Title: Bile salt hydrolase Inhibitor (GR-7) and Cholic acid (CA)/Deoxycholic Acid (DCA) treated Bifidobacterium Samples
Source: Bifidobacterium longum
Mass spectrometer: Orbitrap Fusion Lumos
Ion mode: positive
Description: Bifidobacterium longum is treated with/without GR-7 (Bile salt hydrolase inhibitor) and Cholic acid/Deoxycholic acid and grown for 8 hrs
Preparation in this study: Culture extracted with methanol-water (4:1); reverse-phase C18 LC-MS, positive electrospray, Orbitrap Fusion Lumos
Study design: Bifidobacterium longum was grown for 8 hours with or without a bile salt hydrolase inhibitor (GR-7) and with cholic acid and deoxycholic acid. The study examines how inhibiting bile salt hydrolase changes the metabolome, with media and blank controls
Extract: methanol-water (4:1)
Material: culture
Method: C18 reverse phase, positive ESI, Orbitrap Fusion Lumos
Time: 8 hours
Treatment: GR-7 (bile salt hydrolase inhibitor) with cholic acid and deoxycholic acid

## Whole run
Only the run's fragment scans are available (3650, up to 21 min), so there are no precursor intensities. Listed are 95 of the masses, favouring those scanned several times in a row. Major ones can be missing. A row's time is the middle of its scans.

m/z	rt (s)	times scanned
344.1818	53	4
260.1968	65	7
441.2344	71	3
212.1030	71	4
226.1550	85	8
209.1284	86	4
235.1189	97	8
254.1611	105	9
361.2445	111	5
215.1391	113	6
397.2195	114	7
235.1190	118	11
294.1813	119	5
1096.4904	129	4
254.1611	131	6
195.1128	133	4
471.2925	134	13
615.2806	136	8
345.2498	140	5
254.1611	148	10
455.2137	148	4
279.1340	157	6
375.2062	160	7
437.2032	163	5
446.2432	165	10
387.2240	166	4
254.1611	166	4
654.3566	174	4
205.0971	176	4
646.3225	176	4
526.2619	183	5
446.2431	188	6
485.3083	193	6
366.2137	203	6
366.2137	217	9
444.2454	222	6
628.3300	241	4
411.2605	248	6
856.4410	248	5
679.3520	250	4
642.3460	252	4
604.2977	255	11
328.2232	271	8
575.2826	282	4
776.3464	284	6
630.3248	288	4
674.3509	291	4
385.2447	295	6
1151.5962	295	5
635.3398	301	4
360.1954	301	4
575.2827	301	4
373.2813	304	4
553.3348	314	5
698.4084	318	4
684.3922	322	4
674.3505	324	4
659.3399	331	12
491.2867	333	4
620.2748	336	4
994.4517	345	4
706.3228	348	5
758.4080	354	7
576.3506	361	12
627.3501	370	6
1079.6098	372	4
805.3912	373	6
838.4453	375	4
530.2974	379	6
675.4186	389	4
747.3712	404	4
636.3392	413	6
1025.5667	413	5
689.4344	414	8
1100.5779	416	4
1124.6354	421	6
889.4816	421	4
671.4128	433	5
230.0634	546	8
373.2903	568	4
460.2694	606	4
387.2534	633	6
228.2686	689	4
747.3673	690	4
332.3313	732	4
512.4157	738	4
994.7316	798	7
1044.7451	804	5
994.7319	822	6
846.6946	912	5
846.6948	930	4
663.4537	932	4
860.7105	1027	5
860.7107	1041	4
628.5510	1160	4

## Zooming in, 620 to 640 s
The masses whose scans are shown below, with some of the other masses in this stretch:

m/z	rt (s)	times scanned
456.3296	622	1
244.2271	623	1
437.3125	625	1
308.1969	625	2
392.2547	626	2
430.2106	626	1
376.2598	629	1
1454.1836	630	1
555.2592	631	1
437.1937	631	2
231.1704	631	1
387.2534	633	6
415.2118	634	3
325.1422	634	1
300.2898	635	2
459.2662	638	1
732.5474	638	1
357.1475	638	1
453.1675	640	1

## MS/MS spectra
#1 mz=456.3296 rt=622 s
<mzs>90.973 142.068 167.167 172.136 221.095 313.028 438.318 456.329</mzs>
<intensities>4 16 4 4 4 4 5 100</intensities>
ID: Tentative composition C23H47NNaO6+. This ion alone may not settle the call.

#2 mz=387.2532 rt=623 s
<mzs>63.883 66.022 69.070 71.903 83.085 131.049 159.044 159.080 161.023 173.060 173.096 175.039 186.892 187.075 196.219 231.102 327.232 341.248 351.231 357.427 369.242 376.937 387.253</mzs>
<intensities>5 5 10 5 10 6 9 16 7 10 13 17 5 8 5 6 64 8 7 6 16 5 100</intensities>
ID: Ion formula C24H35O4+; adduct and structure open. Confidence 0.98.
Peak assignments:
- 69.070 = C5H9+
- 83.085 = C6H11+
- 131.049 = C9H7O+
- 159.044 = C10H7O2+
- 159.080 = C11H11O+
- 161.023 = C9H5O3+
- 173.060 = C11H9O2+
- 173.096 = C12H13O+
- 175.039 = C10H7O3+
- 187.075 = C12H11O2+
- 231.102 = C14H15O3+
- 327.232 = C22H31O2+ (C2H4O2 lost)
- 341.248 = C23H33O2+ (CH2O2 lost)
- 351.231 = C24H31O2+ (2 H2O lost)
- 369.242 = C24H33O3+ (H2O lost)
- 387.253 = C24H35O4+ (precursor)

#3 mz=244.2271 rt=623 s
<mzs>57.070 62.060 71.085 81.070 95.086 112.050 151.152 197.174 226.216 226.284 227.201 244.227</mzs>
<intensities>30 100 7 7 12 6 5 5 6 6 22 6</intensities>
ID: [M+H]+, C14H29NO2, C(=O)(CCCCCCCCCCC)NCCO, N-lauroylethanolamine [level 2] In shorthand, NAE 12:0. Branching and double-bond position are not determined by this spectrum.
Peak assignments:
- 57.070 = C4H9+
- 62.060 = C2H8NO+
- 71.085 = C5H11+
- 81.070 = C6H9+
- 95.086 = C7H11+
- 226.216 = C14H28NO+ (H2O lost)
- 227.201 = C14H27O2+ (NH3 lost)
- 244.227 = C14H30NO2+ (precursor)

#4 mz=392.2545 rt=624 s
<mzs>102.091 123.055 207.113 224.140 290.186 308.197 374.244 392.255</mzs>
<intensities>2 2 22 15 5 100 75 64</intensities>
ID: Ion formula C21H34N3O4+; adduct and structure open. Confidence 1.00.
Peak assignments:
- 207.113 = C11H15N2O2+
- 224.140 = C11H18N3O2+
- 290.186 = C16H24N3O2+
- 308.197 = C16H26N3O3+ (C5H8O lost)
- 374.244 = C21H32N3O3+ (H2O lost)
- 392.255 = C21H34N3O4+ (precursor)

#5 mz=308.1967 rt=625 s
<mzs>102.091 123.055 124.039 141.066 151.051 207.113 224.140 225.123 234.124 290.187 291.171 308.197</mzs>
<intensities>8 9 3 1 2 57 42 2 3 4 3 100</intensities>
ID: Ion formula C16H26N3O3+; adduct and structure open. Confidence 1.00.
Peak assignments:
- 102.091 = C5H12NO+
- 123.055 = C6H7N2O+
- 124.039 = C6H6NO2+
- 207.113 = C11H15N2O2+
- 224.140 = C11H18N3O2+ (C5H8O lost)
- 234.124 = C12H16N3O2+ (C4H10O lost)
- 290.187 = C16H24N3O2+ (H2O lost)
- 291.171 = C16H23N2O3+ (NH3 lost)
- 308.197 = C16H26N3O3+ (precursor)

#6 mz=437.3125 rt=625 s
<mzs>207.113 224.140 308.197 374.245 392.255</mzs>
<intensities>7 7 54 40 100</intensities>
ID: Tentative composition C23H41N4O4+. Confidence 0.54.
Peak assignments:
- 207.113 = C11H15N2O2+
- 224.140 = C11H18N3O2+
- 308.197 = C16H26N3O3+
- 374.245 = C21H32N3O3+
- 392.255 = C21H34N3O4+ (C2H7N lost)

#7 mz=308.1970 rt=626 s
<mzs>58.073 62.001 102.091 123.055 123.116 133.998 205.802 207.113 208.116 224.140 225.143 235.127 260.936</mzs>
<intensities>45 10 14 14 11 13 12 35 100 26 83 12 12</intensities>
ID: Ion formula C16H26N3O3+; adduct and structure open. This scan alone may not settle the call. Much of the strong signal is not assigned to this ion.

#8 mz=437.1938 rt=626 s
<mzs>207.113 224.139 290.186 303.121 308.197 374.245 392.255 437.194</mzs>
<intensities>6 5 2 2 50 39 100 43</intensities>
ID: Ion formula C24H30NaO6+; adduct and structure open. This scan alone may not settle the call. Much of the strong signal is not assigned to this ion.

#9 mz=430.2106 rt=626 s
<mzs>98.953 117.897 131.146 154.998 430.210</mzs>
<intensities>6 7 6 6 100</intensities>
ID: Tentative composition C21H33KN3O4+. This ion alone may not settle the call.

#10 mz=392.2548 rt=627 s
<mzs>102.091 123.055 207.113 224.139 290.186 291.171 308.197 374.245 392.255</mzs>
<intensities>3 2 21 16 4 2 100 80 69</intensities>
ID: Likely formula C21H33N3O4 ([M+H]+, ion C21H34N3O4+). Confidence 0.99.
Ranked candidates for C21H33N3O4 [M+H]+:
- CC(C)(C)C(=O)Nc1cc(NC(=O)C(C)(C)C)c(O)c(NC(=O)C(C)(C)C)c1 (in silico) (0.04)
- CC(C)CC(=O)Nc1cc(NC(=O)CC(C)C)c(O)c(NC(=O)CC(C)C)c1 (in silico) (0.04)
- CCCCC(=O)Nc1cc(NC(=O)CCCC)c(O)c(NC(=O)CCCC)c1 (in silico) (0.03)
- none of these (0.89)
Peak assignments:
- 207.113 = C11H15N2O2+
- 224.139 = C11H18N3O2+
- 308.197 = C16H26N3O3+ (C5H8O lost)
- 374.245 = C21H32N3O3+ (H2O lost)
- 392.255 = C21H34N3O4+ (precursor)

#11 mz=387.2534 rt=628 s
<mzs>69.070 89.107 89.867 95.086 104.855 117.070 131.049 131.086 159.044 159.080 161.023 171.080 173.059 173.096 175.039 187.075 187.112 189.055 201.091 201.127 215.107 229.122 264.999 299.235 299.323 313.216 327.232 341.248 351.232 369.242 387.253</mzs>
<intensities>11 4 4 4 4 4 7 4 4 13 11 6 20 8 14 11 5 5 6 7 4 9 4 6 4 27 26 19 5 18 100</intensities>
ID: Ion formula C24H35O4+; adduct and structure open. Confidence 0.98.
Peak assignments:
- 69.070 = C5H9+
- 95.086 = C7H11+
- 117.070 = C9H9+
- 131.049 = C9H7O+
- 131.086 = C10H11+
- 159.044 = C10H7O2+
- 159.080 = C11H11O+
- 161.023 = C9H5O3+
- 171.080 = C12H11O+
- 173.059 = C11H9O2+
- 173.096 = C12H13O+
- 175.039 = C10H7O3+
- 187.075 = C12H11O2+
- 187.112 = C13H15O+
- 189.055 = C11H9O3+
- 201.091 = C13H13O2+
- 201.127 = C14H17O+
- 215.107 = C14H15O2+
- 229.122 = C15H17O2+
- 313.216 = C21H29O2+ (C3H6O2 lost)
- 327.232 = C22H31O2+ (C2H4O2 lost)
- 341.248 = C23H33O2+ (CH2O2 lost)
- 351.232 = C24H31O2+ (2 H2O lost)
- 369.242 = C24H33O3+ (H2O lost)
- 387.253 = C24H35O4+ (precursor)

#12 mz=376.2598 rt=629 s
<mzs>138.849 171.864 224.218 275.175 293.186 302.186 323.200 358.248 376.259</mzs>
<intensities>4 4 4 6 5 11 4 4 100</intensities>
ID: [M+H]+ of C21H33N3O3; best candidate, uncertain: CC(C)(C)C(=O)Nc1cc(NC(=O)C(C)(C)C)cc(NC(=O)C(C)(C)C)c1. This scan alone may not settle the call. Confidence 0.62.
Ranked candidates for C21H33N3O3 [M+H]+:
- CC(C)(C)C(=O)Nc1cc(NC(=O)C(C)(C)C)cc(NC(=O)C(C)(C)C)c1 (0.62)
- N-[3,5-bis(2-methylbutanoylamino)phenyl]-2-methylbutanamide, CCC(C)C(=O)Nc1cc(NC(=O)C(C)CC)cc(NC(=O)C(C)CC)c1 (0.04)
- none of these (0.34)
Peak assignments:
- 275.175 = C16H23N2O2+
- 293.186 = C16H25N2O3+ (C5H9N lost)
- 302.186 = C17H24N3O2+ (C4H10O lost)
- 358.248 = C21H32N3O2+ (H2O lost)
- 376.259 = C21H34N3O3+ (precursor)

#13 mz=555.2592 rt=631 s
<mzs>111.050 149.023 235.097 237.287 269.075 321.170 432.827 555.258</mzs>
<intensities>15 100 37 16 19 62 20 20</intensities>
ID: Tentative formulas, best first: C31H39O9+ 0.53. The first would be C31H38O9 as [M+H]+. If C31H39O9+: assigned ions: 321.170 C18H25O5+, 235.097 C13H15O4+, 149.023 C8H5O3+.

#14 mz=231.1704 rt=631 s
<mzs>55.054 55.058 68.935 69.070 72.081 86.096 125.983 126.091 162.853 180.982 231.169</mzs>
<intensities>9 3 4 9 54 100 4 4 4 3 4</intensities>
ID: [M+H]+ of C11H22N2O3; a weak lead is H-Ile-Val-OH, CCC(C)C(N)C(=O)NC(C(=O)O)C(C)C or something close to it. Confidence 0.56.
Ranked candidates for C11H22N2O3 [M+H]+:
- H-Ile-Val-OH, CCC(C)C(N)C(=O)NC(C(=O)O)C(C)C (0.28)
- Leucylvaline, CC(C)CC(N)C(=O)NC(C(=O)O)C(C)C (0.06)
- none of these (0.66)
Peak assignments:
- 55.054 = C4H7+
- 69.070 = C5H9+
- 72.081 = C4H10N+
- 86.096 = C5H12N+
- 126.091 = C7H12NO+
- 231.169 = C11H23N2O3+ (precursor)

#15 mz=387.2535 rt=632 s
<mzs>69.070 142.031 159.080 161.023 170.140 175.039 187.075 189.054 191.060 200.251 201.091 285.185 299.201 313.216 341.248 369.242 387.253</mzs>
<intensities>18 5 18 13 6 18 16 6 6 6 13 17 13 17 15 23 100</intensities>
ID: Tentative composition C24H35O4+. Confidence 0.89.
Peak assignments:
- 69.070 = C5H9+
- 159.080 = C11H11O+
- 161.023 = C9H5O3+
- 175.039 = C10H7O3+
- 187.075 = C12H11O2+
- 189.054 = C11H9O3+
- 201.091 = C13H13O2+
- 285.185 = C19H25O2+
- 299.201 = C20H27O2+ (C4H8O2 lost)
- 313.216 = C21H29O2+ (C3H6O2 lost)
- 341.248 = C23H33O2+ (CH2O2 lost)
- 369.242 = C24H33O3+ (H2O lost)
- 387.253 = C24H35O4+ (precursor)

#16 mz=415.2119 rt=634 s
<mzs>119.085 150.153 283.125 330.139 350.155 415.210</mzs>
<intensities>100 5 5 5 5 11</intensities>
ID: Ion formula C24H31O6+; adduct and structure open. This scan alone may not settle the call. Confidence 0.95.
Peak assignments:
- 119.085 = C9H11+
- 415.210 = C24H31O6+ (precursor)

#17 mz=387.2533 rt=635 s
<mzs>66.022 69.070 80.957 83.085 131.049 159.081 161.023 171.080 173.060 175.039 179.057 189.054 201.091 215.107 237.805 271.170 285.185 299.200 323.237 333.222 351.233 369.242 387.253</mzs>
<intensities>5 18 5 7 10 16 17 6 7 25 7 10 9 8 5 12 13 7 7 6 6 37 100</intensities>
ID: Ion formula C24H35O4+; adduct and structure open. Confidence 0.99.
Peak assignments:
- 69.070 = C5H9+
- 83.085 = C6H11+
- 131.049 = C9H7O+
- 159.081 = C11H11O+
- 161.023 = C9H5O3+
- 171.080 = C12H11O+
- 173.060 = C11H9O2+
- 175.039 = C10H7O3+
- 189.054 = C11H9O3+
- 201.091 = C13H13O2+
- 215.107 = C14H15O2+
- 271.170 = C18H23O2+
- 285.185 = C19H25O2+
- 299.200 = C20H27O2+ (C4H8O2 lost)
- 323.237 = C23H31O+ (CH2O2 + H2O lost)
- 369.242 = C24H33O3+ (H2O lost)
- 387.253 = C24H35O4+ (precursor)

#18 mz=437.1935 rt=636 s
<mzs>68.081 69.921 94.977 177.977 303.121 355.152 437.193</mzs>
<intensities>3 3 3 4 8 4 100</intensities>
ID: Likely formula C24H30O6 ([M+Na]+, ion C24H30NaO6+).

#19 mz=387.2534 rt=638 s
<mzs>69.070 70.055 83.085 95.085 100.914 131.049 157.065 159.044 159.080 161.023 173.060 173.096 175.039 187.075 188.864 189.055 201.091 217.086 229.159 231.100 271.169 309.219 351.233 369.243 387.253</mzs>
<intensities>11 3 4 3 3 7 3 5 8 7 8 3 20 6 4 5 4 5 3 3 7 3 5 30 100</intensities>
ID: Ion formula C24H35O4+; adduct and structure open. Confidence 0.99.
Peak assignments:
- 69.070 = C5H9+
- 83.085 = C6H11+
- 95.085 = C7H11+
- 131.049 = C9H7O+
- 157.065 = C11H9O+
- 159.044 = C10H7O2+
- 159.080 = C11H11O+
- 161.023 = C9H5O3+
- 173.060 = C11H9O2+
- 173.096 = C12H13O+
- 175.039 = C10H7O3+
- 187.075 = C12H11O2+
- 189.055 = C11H9O3+
- 201.091 = C13H13O2+
- 217.086 = C13H13O3+
- 229.159 = C16H21O+
- 271.169 = C18H23O2+
- 369.243 = C24H33O3+ (H2O lost)
- 387.253 = C24H35O4+ (precursor)

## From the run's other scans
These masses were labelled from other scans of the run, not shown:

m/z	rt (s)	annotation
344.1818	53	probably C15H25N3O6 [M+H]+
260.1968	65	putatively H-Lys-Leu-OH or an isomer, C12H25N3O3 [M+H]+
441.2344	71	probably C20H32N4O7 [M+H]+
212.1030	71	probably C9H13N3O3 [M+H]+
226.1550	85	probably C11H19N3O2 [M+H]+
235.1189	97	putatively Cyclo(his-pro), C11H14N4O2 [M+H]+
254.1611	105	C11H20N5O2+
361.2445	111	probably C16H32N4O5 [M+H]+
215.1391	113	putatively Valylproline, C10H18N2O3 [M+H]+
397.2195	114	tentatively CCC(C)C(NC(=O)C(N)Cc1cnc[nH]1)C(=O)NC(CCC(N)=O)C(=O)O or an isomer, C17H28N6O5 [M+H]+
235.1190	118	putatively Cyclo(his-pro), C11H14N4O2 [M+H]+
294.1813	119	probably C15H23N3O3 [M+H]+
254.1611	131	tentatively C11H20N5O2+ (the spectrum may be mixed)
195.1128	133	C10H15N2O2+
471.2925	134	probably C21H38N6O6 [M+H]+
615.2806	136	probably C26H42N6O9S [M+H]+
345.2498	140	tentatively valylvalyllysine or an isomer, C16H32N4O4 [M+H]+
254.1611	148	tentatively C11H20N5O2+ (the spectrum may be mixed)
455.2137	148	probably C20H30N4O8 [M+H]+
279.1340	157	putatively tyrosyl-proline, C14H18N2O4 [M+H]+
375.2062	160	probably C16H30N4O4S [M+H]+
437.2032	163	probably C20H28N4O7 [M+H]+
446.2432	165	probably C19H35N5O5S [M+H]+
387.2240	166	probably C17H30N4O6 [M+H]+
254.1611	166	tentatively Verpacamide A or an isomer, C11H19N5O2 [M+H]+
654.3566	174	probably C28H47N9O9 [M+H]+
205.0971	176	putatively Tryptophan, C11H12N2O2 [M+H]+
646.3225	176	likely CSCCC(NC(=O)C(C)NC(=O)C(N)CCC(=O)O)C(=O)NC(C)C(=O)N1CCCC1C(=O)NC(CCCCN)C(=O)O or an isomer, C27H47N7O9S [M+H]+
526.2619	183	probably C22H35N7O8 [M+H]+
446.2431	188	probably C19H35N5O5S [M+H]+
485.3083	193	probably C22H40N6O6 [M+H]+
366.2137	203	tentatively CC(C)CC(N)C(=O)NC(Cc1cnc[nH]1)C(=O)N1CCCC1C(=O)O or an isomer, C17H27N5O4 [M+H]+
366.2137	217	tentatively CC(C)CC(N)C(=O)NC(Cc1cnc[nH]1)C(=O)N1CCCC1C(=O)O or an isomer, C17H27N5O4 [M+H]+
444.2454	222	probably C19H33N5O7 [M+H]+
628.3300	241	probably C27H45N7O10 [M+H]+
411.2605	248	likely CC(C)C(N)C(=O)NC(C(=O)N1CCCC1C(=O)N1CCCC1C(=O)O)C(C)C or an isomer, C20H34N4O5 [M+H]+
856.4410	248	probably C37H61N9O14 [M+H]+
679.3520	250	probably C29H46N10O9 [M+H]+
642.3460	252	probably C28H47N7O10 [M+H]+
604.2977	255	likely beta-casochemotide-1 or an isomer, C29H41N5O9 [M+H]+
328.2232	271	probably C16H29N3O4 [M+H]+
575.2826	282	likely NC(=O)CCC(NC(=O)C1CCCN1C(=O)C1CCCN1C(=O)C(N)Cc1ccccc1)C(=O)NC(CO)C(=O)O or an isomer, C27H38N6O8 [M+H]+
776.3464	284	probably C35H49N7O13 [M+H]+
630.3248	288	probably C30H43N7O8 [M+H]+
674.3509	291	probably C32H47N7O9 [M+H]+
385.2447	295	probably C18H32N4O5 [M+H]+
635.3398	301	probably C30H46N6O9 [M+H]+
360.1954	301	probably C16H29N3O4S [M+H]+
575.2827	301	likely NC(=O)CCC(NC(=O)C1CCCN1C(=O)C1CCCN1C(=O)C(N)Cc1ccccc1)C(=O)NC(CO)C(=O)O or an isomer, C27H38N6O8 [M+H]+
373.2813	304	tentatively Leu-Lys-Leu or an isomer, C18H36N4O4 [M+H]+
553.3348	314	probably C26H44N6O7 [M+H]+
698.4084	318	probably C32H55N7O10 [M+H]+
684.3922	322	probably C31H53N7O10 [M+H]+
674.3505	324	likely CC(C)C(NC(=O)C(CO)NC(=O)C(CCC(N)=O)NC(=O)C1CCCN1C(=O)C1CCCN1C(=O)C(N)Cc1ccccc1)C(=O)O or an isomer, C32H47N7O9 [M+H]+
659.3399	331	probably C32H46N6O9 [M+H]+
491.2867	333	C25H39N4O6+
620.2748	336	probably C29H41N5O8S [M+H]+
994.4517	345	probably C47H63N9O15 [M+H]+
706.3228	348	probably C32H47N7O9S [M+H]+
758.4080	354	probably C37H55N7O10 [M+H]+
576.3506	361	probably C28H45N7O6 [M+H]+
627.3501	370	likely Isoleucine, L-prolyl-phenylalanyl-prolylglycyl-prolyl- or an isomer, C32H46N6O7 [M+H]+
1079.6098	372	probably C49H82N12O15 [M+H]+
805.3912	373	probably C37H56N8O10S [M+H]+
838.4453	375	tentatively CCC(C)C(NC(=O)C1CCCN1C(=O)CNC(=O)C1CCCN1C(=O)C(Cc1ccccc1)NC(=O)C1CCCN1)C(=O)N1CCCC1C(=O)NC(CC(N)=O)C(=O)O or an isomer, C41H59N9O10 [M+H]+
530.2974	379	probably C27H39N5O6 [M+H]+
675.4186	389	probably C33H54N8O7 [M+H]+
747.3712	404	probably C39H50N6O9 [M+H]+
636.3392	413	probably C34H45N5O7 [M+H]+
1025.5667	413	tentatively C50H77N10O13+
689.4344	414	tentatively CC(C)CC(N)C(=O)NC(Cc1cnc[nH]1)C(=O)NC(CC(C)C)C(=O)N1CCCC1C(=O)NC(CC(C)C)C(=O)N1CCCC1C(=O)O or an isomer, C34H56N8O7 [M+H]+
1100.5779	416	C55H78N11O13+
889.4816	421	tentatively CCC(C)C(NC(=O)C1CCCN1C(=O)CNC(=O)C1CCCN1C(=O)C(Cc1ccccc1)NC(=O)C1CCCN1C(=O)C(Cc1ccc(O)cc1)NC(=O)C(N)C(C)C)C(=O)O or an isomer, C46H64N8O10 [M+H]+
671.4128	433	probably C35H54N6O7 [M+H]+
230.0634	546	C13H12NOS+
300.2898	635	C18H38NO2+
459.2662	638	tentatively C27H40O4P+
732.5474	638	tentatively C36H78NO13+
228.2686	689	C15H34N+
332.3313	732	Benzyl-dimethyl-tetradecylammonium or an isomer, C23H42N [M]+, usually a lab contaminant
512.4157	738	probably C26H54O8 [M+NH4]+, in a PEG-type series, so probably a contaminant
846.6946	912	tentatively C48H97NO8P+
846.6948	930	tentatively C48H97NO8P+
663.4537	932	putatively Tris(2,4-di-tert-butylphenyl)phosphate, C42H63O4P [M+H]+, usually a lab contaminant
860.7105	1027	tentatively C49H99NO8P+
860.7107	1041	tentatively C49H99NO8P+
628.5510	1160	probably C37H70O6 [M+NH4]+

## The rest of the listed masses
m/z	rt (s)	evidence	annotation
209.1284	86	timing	probably [M+H-NH3]+ of the molecule that gives 226.1550 (C11H19N3O2)
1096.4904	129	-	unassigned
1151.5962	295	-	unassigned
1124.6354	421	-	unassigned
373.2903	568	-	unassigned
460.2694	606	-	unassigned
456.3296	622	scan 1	tentatively C23H47NNaO6+
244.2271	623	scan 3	putatively N-lauroylethanolamine or an isomer, C14H29NO2 [M+H]+
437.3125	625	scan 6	tentatively C23H41N4O4+
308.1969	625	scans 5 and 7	C16H26N3O3+
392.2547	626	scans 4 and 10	probably C21H33N3O4 [M+H]+
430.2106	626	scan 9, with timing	probably [M+K]+ of the molecule that gives 392.2547 (C21H33N3O4)
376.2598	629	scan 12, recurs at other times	tentatively CC(C)(C)C(=O)Nc1cc(NC(=O)C(C)(C)C)cc(NC(=O)C(C)(C)C)c1, C21H33N3O3 [M+H]+, usually a lab contaminant (perhaps background, or a peak's tail)
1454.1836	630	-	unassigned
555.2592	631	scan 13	unassigned
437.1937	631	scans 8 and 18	probably C24H30O6 [M+Na]+
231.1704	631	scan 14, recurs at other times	tentatively H-Ile-Val-OH or an isomer, C11H22N2O3 [M+H]+ (perhaps background, or a peak's tail)
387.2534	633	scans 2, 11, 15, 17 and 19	C24H35O4+
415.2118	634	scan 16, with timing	probably [M+H]+ of the molecule that gives 437.1937 (C24H30O6)
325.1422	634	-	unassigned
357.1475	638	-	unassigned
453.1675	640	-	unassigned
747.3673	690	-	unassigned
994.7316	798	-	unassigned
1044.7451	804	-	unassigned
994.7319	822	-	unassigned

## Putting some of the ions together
- At 85 s, 2 masses probably come from one molecule, C11H19N3O2: 226.1550 [M+H]+ and 209.1284 [M+H-NH3]+.
- At 626 s, 2 masses probably come from one molecule, C21H33N3O4: 392.2547 [M+H]+ and 430.2106 [M+K]+.
- At 631 s, 2 masses probably come from one molecule, C24H30O6: 437.1937 [M+Na]+ and 415.2118 [M+H]+.